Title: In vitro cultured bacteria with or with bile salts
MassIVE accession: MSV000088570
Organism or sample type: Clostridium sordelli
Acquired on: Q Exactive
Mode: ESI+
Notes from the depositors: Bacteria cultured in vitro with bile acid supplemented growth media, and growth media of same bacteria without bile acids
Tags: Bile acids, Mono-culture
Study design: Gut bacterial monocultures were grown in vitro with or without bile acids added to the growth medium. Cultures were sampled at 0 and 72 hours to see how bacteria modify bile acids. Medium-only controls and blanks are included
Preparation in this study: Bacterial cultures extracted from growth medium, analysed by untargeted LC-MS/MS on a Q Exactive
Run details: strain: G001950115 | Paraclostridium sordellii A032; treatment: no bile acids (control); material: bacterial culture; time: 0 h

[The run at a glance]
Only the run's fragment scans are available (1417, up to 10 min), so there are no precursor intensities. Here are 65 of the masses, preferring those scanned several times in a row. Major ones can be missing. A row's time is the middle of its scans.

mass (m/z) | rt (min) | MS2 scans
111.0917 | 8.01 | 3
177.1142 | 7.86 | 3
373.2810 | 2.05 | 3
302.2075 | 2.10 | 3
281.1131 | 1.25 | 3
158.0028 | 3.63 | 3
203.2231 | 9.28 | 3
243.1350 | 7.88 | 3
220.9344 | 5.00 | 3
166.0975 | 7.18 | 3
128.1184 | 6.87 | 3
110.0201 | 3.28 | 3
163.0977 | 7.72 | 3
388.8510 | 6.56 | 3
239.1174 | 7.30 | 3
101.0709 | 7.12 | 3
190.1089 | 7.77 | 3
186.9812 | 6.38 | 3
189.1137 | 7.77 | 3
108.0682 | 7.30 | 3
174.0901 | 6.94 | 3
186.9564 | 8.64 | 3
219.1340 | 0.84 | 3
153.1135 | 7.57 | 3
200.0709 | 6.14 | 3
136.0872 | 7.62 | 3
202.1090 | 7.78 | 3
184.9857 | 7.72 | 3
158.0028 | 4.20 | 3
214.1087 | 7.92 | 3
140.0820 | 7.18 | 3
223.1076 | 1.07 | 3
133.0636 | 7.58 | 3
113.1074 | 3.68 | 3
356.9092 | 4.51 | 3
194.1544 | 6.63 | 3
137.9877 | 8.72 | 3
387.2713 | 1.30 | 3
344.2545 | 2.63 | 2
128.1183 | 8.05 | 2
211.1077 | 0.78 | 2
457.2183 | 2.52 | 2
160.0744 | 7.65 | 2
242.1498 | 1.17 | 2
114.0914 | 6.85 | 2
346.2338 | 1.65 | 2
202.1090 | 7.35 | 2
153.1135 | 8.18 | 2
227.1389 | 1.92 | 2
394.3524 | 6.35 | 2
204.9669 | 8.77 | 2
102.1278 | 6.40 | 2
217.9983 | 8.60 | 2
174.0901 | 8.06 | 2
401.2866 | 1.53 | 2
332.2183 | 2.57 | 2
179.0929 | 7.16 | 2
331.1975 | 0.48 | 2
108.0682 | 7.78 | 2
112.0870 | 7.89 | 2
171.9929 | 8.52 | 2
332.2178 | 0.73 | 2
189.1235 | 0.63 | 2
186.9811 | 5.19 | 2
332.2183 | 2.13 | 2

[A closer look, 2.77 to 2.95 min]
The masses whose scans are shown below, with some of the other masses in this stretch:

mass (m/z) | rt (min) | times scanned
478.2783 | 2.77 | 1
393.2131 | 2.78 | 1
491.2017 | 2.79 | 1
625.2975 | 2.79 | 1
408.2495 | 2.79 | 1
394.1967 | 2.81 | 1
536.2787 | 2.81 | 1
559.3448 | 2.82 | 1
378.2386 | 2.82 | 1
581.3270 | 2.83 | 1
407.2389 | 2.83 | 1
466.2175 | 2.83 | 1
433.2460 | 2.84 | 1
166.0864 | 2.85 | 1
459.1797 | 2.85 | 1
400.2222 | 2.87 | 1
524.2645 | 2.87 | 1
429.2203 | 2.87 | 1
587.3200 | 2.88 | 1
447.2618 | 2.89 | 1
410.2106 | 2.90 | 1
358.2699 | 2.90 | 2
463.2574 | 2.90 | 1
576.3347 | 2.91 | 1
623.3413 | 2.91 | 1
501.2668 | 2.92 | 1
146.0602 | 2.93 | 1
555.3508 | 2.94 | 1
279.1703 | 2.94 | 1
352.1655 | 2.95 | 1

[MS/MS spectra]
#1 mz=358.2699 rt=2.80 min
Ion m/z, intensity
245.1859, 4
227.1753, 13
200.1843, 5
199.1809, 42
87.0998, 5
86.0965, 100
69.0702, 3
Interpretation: C18H36N3O4+; most likely C18H35N3O4 as [M+H]+. No structure assigned. Confidence 0.99.
Candidates for C18H35N3O4 [M+H]+, with the chance of each:
Leu-leu-leu, CC(C)CC(N)C(=O)NC(CC(C)C)C(=O)NC(CC(C)C)C(=O)O: 0.15
Ile-Ile-Ile, CCC(C)C(N)C(=O)NC(C(=O)NC(C(=O)O)C(C)CC)C(C)CC: 0.04
none of these: 0.81

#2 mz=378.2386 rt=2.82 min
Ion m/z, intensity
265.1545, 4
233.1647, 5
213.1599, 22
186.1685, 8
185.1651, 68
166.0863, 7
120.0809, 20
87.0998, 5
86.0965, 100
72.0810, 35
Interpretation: C20H32N3O4+; most likely C20H31N3O4 as [M+H]+. No structure assigned. Confidence 0.99.
Candidates for C20H31N3O4 [M+H]+, with the chance of each:
Val-Leu-Phe, CC(C)CC(NC(=O)C(N)C(C)C)C(=O)NC(Cc1ccccc1)C(=O)O: 0.19
Val-Ile-Phe, CCC(C)C(NC(=O)C(N)C(C)C)C(=O)NC(Cc1ccccc1)C(=O)O: 0.08
none of these: 0.73

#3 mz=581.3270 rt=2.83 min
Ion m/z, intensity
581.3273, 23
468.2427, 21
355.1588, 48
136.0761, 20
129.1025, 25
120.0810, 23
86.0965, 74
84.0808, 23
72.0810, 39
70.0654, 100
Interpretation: C25H46N6NaO8+; most likely C25H46N6O8 as [M+Na]+. No structure assigned. This ion alone may not settle the call. Confidence 0.84.

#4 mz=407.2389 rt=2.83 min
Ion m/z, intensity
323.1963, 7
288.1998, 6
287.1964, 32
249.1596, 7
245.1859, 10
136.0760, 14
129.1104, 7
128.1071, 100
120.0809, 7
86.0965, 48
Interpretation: Tentative formulas, best first: C18H35N2O8+, score 0.54. Neutral losses: C6H10O5 to 245.1859. Small ions: 136.0760 C8H10NO+, 128.1071 C7H14NO+, 120.0809 C8H10N+, 86.0965 C5H12N+. Often a marker: 86.0965 (leucine or isoleucine immonium); isomers are possible.

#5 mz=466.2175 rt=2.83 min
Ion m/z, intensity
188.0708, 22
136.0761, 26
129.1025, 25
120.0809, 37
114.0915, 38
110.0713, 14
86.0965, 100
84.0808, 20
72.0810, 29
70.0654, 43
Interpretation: Tentative composition C22H32N3O8+. The call may need more than this one scan. Confidence 0.52.

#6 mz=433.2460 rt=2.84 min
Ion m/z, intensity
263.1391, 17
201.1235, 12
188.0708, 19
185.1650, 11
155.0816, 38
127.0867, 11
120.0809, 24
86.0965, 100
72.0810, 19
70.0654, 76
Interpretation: Tentative composition C22H33N4O5+. Confidence 0.56.

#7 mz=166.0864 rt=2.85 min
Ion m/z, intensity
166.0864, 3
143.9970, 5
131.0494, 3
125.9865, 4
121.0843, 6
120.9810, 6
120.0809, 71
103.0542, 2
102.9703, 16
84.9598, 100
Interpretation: Composition C9H12NO2+; not identified further. This scan alone may not settle the call. Much of the strong signal is not assigned to this ion.

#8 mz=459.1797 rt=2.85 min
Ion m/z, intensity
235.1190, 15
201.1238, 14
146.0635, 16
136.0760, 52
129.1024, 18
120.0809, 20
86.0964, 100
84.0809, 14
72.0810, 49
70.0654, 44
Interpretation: Tentative formulas, best first: C20H31N2O8S+, score 0.22. Small ions: 136.0760 C8H10NO+, 120.0809 C8H10N+, 86.0964 C5H12N+, 72.0810 C4H10N+, 70.0654 C4H8N+. Often a marker: 136.0760 (tyrosine immonium), 120.0809 (phenylalanine immonium), 86.0964 (leucine or isoleucine immonium); isomers are possible.

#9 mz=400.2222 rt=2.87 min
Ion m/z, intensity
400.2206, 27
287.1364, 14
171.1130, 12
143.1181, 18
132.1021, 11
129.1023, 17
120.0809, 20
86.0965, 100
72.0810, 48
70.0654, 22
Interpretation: C20H31N3NaO4+; most likely C20H31N3O4 as [M+Na]+. No structure assigned. This scan alone may not settle the call. Confidence 0.75.

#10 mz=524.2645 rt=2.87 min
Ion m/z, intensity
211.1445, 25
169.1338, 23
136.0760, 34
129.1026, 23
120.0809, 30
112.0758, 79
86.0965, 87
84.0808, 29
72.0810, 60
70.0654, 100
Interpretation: Small ions: 136.0760 C8H10NO+, 112.0758 C6H10NO+, 86.0965 C5H12N+, 72.0810 C4H10N+, 70.0654 C4H8N+. Often a marker: 136.0760 (tyrosine immonium), 86.0965 (leucine or isoleucine immonium), 70.0654 (proline immonium); isomers are possible.

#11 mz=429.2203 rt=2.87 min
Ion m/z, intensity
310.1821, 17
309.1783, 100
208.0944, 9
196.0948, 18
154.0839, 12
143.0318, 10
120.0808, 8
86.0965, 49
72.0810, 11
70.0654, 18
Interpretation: Small ions: 120.0808 C8H10N+, 86.0965 C5H12N+, 72.0810 C4H10N+, 70.0654 C4H8N+. Often a marker: 86.0965 (leucine or isoleucine immonium), 70.0654 (proline immonium); isomers are possible.

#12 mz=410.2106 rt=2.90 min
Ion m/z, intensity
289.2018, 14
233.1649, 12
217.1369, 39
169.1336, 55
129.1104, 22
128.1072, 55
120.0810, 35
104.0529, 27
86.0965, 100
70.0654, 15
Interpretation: Tentatively Leu-Met-Phe, CSCCC(NC(=O)C(N)CC(C)C)C(=O)NC(Cc1ccccc1)C(=O)O or a related isomer (C20H31N3O4S, [M+H]+). Confidence 0.52.

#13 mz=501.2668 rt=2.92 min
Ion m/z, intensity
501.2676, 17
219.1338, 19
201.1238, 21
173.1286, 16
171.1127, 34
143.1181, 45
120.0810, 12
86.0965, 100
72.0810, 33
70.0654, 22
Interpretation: Tentative composition C24H38N4NaO6+. This ion alone may not settle the call. Confidence 0.70.

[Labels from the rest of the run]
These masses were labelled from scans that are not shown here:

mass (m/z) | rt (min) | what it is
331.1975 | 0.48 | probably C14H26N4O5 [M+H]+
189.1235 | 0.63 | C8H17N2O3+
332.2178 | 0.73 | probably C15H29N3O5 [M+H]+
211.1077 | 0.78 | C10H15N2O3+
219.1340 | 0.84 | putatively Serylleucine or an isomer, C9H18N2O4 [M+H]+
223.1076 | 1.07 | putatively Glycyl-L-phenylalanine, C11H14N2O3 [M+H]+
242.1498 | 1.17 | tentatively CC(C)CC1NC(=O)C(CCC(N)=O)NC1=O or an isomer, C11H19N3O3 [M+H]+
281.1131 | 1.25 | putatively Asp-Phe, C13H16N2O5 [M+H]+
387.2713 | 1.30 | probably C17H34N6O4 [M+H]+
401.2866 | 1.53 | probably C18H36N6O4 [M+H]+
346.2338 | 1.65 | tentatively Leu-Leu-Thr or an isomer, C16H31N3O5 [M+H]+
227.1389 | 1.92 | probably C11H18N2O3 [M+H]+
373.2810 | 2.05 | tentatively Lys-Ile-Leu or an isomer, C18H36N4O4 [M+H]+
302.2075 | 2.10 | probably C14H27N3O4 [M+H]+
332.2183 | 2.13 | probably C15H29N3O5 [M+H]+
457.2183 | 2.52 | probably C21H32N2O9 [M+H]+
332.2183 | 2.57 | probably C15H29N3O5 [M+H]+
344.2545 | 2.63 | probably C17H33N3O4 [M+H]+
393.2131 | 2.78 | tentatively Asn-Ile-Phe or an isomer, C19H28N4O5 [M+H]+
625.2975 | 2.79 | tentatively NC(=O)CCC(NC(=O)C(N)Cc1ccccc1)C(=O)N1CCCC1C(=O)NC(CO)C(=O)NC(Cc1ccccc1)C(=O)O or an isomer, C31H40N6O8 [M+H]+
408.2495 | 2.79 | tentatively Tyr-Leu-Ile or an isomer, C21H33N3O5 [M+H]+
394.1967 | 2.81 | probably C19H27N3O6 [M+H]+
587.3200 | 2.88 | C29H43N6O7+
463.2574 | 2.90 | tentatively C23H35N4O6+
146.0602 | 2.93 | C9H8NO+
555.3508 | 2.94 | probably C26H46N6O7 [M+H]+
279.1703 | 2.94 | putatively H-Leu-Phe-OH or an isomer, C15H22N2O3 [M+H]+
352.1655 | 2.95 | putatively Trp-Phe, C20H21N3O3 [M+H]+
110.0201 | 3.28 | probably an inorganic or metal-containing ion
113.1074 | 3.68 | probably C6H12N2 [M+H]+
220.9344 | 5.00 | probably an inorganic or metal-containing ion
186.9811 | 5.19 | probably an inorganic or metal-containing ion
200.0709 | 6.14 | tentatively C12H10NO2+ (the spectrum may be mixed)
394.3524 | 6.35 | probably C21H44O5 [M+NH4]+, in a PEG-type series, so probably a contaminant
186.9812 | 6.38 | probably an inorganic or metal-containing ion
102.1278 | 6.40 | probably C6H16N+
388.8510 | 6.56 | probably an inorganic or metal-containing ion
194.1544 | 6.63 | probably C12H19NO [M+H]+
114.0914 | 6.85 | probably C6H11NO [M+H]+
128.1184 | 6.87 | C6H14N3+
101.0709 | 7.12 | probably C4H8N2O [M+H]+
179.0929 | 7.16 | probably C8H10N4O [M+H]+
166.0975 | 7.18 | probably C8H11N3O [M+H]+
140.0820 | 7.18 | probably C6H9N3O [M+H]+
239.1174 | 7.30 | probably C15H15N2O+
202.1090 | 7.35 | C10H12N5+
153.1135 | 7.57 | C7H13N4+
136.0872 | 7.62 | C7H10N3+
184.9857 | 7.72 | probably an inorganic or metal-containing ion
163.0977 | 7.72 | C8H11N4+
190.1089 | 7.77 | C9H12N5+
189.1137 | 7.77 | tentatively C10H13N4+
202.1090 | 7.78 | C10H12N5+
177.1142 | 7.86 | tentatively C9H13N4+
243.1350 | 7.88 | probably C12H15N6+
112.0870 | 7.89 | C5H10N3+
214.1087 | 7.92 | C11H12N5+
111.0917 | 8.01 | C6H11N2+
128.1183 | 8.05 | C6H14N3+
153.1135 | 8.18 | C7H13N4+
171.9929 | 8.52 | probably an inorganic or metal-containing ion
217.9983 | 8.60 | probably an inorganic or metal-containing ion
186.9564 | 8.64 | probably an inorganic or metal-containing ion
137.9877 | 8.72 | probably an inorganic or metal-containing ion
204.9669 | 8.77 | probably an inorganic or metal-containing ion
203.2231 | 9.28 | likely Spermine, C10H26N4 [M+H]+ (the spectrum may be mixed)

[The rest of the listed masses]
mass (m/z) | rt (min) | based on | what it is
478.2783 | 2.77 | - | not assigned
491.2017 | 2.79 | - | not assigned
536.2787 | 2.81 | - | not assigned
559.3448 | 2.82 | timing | probably [M+H]+ of the molecule that gives 581.3270 (C25H46N6O8)
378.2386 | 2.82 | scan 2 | probably C20H31N3O4 [M+H]+
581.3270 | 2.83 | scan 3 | probably C25H46N6O8 [M+Na]+
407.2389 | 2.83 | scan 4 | not assigned
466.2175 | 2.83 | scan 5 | tentatively C22H32N3O8+
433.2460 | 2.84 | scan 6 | tentatively C22H33N4O5+
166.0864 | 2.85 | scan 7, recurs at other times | probably C9H12NO2+ (the spectrum may be mixed) (perhaps background, or a peak's tail)
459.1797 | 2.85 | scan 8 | not assigned
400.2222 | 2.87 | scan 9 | probably C20H31N3O4 [M+Na]+
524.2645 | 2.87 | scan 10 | not assigned
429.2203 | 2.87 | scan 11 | not assigned
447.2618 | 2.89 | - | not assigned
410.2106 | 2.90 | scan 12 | tentatively Leu-Met-Phe or an isomer, C20H31N3O4S [M+H]+
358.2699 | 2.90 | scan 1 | probably C18H35N3O4 [M+H]+
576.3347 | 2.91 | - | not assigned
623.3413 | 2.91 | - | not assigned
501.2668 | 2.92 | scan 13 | tentatively C24H38N4NaO6+
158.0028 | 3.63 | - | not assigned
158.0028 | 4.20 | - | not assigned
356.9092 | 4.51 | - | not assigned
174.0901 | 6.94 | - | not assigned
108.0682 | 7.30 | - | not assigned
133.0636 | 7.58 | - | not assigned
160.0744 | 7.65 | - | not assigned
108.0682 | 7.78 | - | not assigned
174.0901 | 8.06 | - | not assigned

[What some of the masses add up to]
- At 2.83 min, 2 masses probably come from one molecule, C25H46N6O8: 581.3270 [M+Na]+ and 559.3448 [M+H]+.